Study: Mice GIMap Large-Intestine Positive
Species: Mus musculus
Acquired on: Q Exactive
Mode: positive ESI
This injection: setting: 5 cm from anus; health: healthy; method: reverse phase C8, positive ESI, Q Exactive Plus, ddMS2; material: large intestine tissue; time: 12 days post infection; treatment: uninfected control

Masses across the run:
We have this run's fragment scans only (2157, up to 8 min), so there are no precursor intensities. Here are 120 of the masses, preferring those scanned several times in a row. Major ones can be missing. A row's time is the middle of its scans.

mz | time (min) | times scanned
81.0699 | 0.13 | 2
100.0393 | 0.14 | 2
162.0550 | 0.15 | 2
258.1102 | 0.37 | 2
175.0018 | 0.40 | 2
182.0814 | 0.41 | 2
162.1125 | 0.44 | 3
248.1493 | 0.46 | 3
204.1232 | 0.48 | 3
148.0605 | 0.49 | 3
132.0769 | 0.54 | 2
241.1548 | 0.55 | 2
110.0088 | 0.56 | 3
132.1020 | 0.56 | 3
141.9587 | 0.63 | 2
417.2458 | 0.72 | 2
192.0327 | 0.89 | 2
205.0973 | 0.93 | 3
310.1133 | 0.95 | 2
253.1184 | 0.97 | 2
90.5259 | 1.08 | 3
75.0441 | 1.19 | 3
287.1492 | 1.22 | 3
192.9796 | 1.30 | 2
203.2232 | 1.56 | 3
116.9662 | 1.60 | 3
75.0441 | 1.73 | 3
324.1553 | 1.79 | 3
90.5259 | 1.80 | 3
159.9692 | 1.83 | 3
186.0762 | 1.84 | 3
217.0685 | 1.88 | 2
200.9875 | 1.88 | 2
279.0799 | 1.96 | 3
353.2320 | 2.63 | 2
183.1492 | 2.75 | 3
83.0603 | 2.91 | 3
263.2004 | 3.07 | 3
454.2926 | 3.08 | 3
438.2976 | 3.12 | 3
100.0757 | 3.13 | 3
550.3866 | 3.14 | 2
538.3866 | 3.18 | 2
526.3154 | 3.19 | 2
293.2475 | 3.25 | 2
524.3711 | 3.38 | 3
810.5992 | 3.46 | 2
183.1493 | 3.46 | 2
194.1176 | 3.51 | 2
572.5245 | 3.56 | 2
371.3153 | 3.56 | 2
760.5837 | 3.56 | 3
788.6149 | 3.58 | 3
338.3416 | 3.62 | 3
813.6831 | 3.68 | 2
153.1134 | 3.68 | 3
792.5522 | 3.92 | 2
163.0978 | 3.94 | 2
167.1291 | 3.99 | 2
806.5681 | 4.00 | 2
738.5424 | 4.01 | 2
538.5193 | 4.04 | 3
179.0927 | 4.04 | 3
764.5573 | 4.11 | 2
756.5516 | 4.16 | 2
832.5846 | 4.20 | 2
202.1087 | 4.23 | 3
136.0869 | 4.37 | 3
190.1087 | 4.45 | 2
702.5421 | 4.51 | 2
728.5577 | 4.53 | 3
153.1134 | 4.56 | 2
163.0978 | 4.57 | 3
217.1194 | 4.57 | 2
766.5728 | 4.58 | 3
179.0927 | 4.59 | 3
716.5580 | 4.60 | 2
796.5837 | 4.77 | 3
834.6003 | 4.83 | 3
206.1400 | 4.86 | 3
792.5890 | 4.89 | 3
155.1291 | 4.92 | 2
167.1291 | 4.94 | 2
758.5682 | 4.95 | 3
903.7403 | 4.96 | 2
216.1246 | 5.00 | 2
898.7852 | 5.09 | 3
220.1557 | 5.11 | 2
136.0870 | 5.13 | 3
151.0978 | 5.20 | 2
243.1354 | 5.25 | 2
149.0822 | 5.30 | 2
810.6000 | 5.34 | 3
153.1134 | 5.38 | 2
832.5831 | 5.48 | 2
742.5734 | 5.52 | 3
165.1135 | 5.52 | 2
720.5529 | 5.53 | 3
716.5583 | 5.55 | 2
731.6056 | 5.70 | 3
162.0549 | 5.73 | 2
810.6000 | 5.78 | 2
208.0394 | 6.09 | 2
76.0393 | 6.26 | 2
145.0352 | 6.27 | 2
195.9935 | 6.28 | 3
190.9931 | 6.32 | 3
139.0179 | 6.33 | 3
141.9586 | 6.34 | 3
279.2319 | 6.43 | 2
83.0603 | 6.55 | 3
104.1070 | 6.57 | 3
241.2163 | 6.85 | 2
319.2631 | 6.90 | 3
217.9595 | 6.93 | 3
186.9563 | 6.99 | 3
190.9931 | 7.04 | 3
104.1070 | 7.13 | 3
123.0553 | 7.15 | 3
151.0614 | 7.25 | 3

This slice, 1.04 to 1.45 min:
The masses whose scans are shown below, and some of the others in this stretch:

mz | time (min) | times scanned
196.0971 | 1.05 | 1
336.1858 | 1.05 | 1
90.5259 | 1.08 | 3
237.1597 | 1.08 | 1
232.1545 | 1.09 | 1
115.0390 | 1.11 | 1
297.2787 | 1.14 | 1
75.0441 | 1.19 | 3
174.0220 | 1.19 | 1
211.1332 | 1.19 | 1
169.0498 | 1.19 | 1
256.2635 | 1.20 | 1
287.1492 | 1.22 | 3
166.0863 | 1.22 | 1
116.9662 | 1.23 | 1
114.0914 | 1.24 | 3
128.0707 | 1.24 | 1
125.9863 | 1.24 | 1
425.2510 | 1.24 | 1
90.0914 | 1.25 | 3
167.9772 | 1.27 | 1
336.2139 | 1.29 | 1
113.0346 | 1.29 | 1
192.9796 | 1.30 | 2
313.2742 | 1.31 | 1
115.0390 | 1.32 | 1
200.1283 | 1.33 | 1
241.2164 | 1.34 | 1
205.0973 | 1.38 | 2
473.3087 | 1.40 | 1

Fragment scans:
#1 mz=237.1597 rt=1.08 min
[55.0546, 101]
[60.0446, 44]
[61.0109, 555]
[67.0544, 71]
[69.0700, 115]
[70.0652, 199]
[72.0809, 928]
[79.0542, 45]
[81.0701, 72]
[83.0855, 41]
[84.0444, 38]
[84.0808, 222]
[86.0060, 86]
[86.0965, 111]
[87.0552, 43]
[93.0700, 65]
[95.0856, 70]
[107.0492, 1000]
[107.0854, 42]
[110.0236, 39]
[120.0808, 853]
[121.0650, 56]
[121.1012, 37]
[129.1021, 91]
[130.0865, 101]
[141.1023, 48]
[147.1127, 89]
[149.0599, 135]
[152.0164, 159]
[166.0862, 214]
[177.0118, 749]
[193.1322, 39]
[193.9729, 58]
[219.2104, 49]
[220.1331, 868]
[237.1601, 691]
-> [M+H]+ of C13H20N2O2, probably N-(4-aminobutyl)-3-(4-hydroxyphenyl)propanimidic acid, NCCCCNC(=O)CCc1ccc(O)cc1.
Peaks:
- 55.0546 = C4H7+
- 60.0446 = C2H6NO+
- 67.0544 = C5H7+
- 69.0700 = C5H9+
- 70.0652 = C4H8N+
- 72.0809 = C4H10N+
- 79.0542 = C6H7+
- 81.0701 = C6H9+
- 83.0855 = C6H11+
- 84.0808 = C5H10N+
- 86.0965 = C5H12N+
- 87.0552 = C3H7N2O+
- 93.0700 = C7H9+
- 95.0856 = C7H11+
- 107.0492 = C7H7O+ hydroxybenzyl
- 107.0854 = C8H11+
- 120.0808 = C8H10N+
- 121.0650 = C8H9O+
- 129.1021 = C6H13N2O+
- 130.0865 = C6H12NO2+
- 141.1023 = C7H13N2O+
- 147.1127 = C6H15N2O2+
- 149.0599 = C9H9O2+
- 166.0862 = C9H12NO2+
- 220.1331 = C13H18NO2+
- 237.1601 = precursor
Possible structures for C13H20N2O2 [M+H]+ (probability):
- N-(4-aminobutyl)-3-(4-hydroxyphenyl)propanimidic acid, NCCCCNC(=O)CCc1ccc(O)cc1: 72%
- other: 28%

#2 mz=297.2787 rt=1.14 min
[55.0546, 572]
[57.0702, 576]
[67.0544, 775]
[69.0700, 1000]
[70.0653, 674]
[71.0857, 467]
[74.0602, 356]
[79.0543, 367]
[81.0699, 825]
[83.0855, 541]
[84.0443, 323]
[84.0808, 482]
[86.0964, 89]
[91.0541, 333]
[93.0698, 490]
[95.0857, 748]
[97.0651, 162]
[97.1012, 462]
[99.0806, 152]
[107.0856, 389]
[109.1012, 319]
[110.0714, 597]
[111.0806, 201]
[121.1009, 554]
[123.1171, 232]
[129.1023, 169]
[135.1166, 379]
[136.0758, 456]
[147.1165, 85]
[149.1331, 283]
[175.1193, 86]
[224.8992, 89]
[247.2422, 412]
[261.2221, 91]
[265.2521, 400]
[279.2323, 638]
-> Precursor loses CH4O to 265.2521. Low-mass fragments fit 123.1171 C9H15+, 111.0806 C7H11O+, 109.1012 C8H13+, 99.0806 C6H11O+, 97.1012 C7H13+, 97.0651 C6H9O+, 95.0857 C7H11+, 93.0698 C7H9+, 91.0541 C7H7+, 86.0964 C5H12N+, 84.0808 C5H10N+, 84.0443 C4H6NO+, 83.0855 C6H11+, 81.0699 C6H9+, 79.0543 C6H7+, 74.0602 C3H8NO+, 71.0857 C5H11+, 70.0653 C4H8N+, 69.0700 C5H9+, 67.0544 C5H7+, 57.0702 C4H9+, 55.0546 C4H7+.

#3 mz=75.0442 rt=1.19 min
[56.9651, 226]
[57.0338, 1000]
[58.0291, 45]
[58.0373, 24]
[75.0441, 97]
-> C3H7O2+; most likely C3H6O2 as [M+H]+. No structure assigned.
Peaks:
- 57.0338 = C3H5O+
- 75.0441 = precursor
Possible structures (probability):
- propionate, CCC(=O)O as [M+H]+: 21%
- Reuterin, O=CCCO as [M+H]+: 13%
- Hydroxyacetone, CC(=O)CO as [M+H]+: 11%
- Glycerol, OCC(O)CO as [M+H-H2O]+: 5%
- other: 50%

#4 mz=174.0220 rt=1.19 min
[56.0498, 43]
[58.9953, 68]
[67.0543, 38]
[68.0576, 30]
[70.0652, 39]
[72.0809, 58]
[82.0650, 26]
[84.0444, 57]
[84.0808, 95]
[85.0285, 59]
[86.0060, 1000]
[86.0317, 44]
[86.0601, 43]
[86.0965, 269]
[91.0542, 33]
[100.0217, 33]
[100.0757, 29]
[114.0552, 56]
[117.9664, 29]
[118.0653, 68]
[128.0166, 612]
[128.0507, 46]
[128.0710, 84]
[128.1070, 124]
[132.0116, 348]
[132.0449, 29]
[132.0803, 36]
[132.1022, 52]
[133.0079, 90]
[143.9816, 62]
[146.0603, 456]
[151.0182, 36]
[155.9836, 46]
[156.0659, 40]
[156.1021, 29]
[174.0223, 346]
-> Ion formula probably C6H8NO3S+.
Peaks:
- 56.0498 = C3H6N+
- 58.9953 = C2H3S+
- 84.0444 = C4H6NO+
- 85.0285 = C4H5O2+
- 86.0060 = C3H4NS+
- 86.0601 = C4H8NO+
- 114.0552 = C5H8NO2+
- 128.0166 = C5H6NOS+
- 132.0116 = C4H6NO2S+
- 174.0223 = precursor
Possible structures for C6H7NO3S [M+H]+ (probability):
- CC(=O)C1=NC(C(=O)O)CS1 (in silico): 14%
- other: 86%

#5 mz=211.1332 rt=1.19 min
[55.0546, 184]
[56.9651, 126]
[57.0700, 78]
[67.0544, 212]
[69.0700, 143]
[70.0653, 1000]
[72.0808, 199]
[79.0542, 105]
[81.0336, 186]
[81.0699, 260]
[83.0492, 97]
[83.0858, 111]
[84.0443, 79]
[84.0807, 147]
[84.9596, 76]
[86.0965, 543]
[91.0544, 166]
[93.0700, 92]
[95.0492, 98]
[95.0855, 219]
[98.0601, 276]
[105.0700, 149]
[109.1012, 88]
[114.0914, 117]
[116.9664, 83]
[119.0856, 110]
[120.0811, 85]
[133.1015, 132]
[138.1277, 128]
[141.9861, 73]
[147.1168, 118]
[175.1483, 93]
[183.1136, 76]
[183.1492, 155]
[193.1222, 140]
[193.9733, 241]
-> Precursor loses H2O to 193.1222, CH2O2 + H2O to 147.1168. Low-mass fragments fit 147.1168 C11H15+, 138.1277 C9H16N+, 133.1015 C10H13+, 119.0856 C9H11+, 109.1012 C8H13+, 105.0700 C8H9+, 95.0855 C7H11+, 95.0492 C6H7O+, 93.0700 C7H9+, 91.0544 C7H7+, 86.0965 C5H12N+, 83.0858 C6H11+, 83.0492 C5H7O+, 81.0699 C6H9+, 81.0336 C5H5O+, 79.0542 C6H7+, 72.0808 C4H10N+, 69.0700 C5H9+, 67.0544 C5H7+, 57.0700 C4H9+, 55.0546 C4H7+.

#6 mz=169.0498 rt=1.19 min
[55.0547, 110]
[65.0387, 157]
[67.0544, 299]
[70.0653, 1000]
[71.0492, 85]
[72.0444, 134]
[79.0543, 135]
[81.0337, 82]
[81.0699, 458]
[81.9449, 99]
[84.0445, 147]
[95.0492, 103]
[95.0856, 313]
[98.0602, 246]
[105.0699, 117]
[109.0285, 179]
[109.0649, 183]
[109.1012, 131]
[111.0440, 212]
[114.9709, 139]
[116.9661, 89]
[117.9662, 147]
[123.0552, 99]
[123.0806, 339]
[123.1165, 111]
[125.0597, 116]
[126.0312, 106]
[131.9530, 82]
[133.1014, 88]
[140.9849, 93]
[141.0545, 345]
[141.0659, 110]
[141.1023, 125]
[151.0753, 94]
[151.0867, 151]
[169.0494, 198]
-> Precursor loses CO to 141.0545, CO2 to 125.0597, C2H4O2 to 109.0285, C2H2O3 to 95.0492. Low-mass fragments fit 141.0545 C7H9O3+, 125.0597 C7H9O2+, 123.0552 C6H7N2O+, 111.0440 C6H7O2+, 109.0649 C7H9O+, 109.0285 C6H5O2+, 95.0492 C6H7O+, 81.0699 C6H9+, 81.0337 C5H5O+, 79.0543 C6H7+, 71.0492 C4H7O+, 67.0544 C5H7+, 65.0387 C5H5+, 55.0547 C4H7+.

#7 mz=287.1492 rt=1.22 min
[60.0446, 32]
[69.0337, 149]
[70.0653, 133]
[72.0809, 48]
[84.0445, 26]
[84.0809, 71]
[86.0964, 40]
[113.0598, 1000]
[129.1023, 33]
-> Low-mass fragments fit 113.0598 C6H9O2+, 84.0809 C5H10N+, 70.0653 C4H8N+, 69.0337 C4H5O+.

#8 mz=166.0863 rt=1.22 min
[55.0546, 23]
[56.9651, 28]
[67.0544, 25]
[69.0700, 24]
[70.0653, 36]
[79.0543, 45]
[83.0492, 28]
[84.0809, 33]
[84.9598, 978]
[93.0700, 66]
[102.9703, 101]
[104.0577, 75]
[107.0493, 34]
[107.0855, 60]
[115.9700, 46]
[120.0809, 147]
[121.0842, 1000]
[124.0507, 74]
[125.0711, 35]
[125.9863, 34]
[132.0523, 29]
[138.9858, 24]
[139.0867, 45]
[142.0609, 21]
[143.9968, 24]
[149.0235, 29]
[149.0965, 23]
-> Ion formula probably C9H12NO2+. Some main peaks are unassigned, so the spectrum may be mixed.

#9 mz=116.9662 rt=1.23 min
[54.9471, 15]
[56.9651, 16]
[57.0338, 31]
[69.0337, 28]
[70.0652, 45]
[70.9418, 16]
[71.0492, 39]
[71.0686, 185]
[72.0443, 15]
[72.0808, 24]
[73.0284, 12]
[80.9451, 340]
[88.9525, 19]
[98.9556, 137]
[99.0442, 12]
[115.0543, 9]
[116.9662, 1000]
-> Reads as inorganic or metal-containing ion. A better scan would help confirm this.

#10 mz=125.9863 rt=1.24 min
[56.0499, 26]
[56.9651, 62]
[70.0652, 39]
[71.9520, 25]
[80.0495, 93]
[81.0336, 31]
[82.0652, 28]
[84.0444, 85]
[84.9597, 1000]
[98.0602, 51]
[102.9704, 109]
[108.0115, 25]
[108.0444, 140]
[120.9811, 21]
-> Probably not a sample metabolite as such: calcium adduct ion, CaC3H4NO2+.

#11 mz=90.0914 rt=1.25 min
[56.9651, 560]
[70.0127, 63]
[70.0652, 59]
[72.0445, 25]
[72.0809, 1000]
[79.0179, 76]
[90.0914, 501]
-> [M+H]+ of C4H11NO; a weak lead is Dimethylethanolamine, CN(C)CCO or something close to it.
Peaks:
- 72.0809 = C4H10N+
- 90.0914 = precursor
Possible structures for C4H11NO [M+H]+ (probability):
- Dimethylethanolamine, CN(C)CCO: 49%
- other: 51%

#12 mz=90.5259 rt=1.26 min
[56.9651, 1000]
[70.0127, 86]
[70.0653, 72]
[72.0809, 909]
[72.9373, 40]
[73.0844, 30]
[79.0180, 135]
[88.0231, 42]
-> No confident match or formula.

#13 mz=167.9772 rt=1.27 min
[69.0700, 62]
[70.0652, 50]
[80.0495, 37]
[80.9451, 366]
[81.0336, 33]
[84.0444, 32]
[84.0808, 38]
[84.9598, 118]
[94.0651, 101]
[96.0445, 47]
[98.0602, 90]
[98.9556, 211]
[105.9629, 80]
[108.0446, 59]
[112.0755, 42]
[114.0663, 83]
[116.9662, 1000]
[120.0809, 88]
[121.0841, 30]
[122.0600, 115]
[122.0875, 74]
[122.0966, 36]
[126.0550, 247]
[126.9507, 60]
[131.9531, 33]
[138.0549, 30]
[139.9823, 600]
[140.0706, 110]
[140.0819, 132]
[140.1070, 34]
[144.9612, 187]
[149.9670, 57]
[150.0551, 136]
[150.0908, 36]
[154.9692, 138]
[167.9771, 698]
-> Reads as inorganic or metal-containing ion. A better scan would help confirm this.

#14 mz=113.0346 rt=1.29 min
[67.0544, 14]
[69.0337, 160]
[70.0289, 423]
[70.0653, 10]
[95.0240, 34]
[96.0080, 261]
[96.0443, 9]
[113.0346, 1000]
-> [M+H]+ of C4H4N2O2; a weak lead is Uracil, O=c1cc[nH]c(=O)[nH]1 or something close to it. Likely class: Diazines.
Peaks:
- 70.0289 = C3H4NO+
- 95.0240 = C4H3N2O+
- 96.0080 = C4H2NO2+
- 113.0346 = precursor
Possible structures for C4H4N2O2 [M+H]+ (probability):
- Uracil, O=c1cc[nH]c(=O)[nH]1: 44%
- other: 56%

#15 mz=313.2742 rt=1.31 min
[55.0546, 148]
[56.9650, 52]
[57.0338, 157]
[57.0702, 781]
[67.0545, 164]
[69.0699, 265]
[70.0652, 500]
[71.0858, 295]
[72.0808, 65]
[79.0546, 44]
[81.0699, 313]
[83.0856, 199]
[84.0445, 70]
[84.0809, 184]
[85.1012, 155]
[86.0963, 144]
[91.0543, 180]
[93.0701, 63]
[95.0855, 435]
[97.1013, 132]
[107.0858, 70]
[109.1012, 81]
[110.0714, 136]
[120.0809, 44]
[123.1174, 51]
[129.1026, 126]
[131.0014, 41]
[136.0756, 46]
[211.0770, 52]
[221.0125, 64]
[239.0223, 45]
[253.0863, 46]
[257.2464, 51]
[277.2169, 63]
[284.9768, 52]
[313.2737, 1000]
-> Low-mass fragments fit 123.1174 C9H15+, 110.0714 C5H8N3+, 109.1012 C8H13+, 107.0858 C8H11+, 97.1013 C7H13+, 95.0855 C7H11+, 93.0701 C7H9+, 91.0543 C7H7+, 86.0963 C5H12N+, 85.1012 C6H13+, 84.0809 C5H10N+, 84.0445 C4H6NO+, 83.0856 C6H11+, 81.0699 C6H9+, 79.0546 C6H7+, 72.0808 C4H10N+, 71.0858 C5H11+, 70.0652 C4H8N+, 69.0699 C5H9+, 67.0545 C5H7+, 57.0702 C4H9+, 57.0338 C3H5O+, 55.0546 C4H7+.

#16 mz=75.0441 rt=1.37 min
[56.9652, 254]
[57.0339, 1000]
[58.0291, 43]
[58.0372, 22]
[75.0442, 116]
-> C3H7O2+; most likely C3H6O2 as [M+H]+. No structure assigned.
Peaks:
- 57.0339 = C3H5O+
- 75.0442 = precursor
Possible structures (probability):
- propionate, CCC(=O)O as [M+H]+: 21%
- Reuterin, O=CCCO as [M+H]+: 13%
- Hydroxyacetone, CC(=O)CO as [M+H]+: 11%
- Glycerol, OCC(O)CO as [M+H-H2O]+: 5%
- other: 50%

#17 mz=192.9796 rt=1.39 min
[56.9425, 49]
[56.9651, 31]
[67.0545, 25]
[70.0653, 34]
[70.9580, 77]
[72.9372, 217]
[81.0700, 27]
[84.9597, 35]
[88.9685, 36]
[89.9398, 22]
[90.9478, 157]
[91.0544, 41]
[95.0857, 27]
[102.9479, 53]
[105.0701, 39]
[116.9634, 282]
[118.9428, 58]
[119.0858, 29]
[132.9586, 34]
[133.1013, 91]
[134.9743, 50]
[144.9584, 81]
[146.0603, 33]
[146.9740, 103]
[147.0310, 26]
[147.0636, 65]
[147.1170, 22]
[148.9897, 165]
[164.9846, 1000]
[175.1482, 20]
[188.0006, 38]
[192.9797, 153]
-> Probably not a sample metabolite as such: iron adduct ion, FeC4H9O5+.

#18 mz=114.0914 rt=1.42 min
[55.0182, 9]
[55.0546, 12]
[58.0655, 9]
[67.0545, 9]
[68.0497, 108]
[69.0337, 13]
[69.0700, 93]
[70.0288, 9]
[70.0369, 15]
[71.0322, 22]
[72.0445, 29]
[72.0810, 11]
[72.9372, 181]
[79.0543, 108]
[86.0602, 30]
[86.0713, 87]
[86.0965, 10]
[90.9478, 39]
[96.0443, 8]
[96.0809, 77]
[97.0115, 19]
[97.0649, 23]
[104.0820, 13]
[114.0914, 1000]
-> Tentatively Caprolactam, OC1=NCCCCC1 (C6H11NO, [M+H]+).
Peaks:
- 55.0182 = C3H3O+
- 55.0546 = C4H7+
- 58.0655 = C3H8N+
- 67.0545 = C5H7+
- 68.0497 = C4H6N+
- 69.0337 = C4H5O+
- 69.0700 = C5H9+
- 70.0288 = C3H4NO+
- 72.0445 = C3H6NO+
- 72.0810 = C4H10N+
- 79.0543 = C6H7+
- 86.0602 = C4H8NO+
- 86.0965 = C5H12N+
- 96.0809 = C6H10N+
- 97.0649 = C6H9O+
- 114.0914 = precursor
Possible structures (probability):
- Caprolactam, OC1=NCCCCC1 as [M+H]+: 68%
- Aminocaproic acid, NCCCCCC(=O)O as [M+H-H2O]+: 4%
- other: 28%

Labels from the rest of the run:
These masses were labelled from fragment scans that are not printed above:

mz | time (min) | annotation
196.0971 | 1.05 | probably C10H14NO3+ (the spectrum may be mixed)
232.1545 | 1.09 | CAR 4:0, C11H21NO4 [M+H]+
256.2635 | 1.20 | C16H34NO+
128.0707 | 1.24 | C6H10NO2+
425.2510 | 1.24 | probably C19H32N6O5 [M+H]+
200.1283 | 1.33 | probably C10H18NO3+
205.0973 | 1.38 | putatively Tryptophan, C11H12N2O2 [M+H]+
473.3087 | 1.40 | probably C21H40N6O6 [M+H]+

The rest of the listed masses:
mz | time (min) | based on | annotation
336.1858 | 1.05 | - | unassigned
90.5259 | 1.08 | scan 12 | unassigned
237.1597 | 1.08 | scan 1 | likely N-(4-aminobutyl)-3-(4-hydroxyphenyl)propanimidic acid, C13H20N2O2 [M+H]+
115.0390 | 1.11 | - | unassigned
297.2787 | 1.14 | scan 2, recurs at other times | unassigned (perhaps background, or a peak's tail)
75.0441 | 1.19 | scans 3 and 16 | probably C3H6O2 [M+H]+
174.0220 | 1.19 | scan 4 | tentatively C6H8NO3S+
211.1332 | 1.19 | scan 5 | unassigned
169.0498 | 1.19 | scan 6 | unassigned
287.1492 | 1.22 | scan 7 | unassigned
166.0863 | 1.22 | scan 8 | tentatively C9H12NO2+ (the spectrum may be mixed)
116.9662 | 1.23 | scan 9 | probably an inorganic or metal-containing ion
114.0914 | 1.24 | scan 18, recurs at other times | tentatively Caprolactam, C6H11NO [M+H]+, usually a lab contaminant (perhaps background, or a peak's tail)
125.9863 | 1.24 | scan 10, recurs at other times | probably a calcium adduct ion (perhaps background, or a peak's tail)
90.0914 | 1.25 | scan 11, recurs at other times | tentatively Dimethylethanolamine or an isomer, C4H11NO [M+H]+ (perhaps background, or a peak's tail)
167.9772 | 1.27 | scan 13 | probably an inorganic or metal-containing ion
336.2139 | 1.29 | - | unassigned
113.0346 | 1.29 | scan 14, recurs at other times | tentatively Uracil or an isomer, C4H4N2O2 [M+H]+ (perhaps background, or a peak's tail)
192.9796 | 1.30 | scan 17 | probably an iron adduct ion
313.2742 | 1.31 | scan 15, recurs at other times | unassigned (perhaps background, or a peak's tail)
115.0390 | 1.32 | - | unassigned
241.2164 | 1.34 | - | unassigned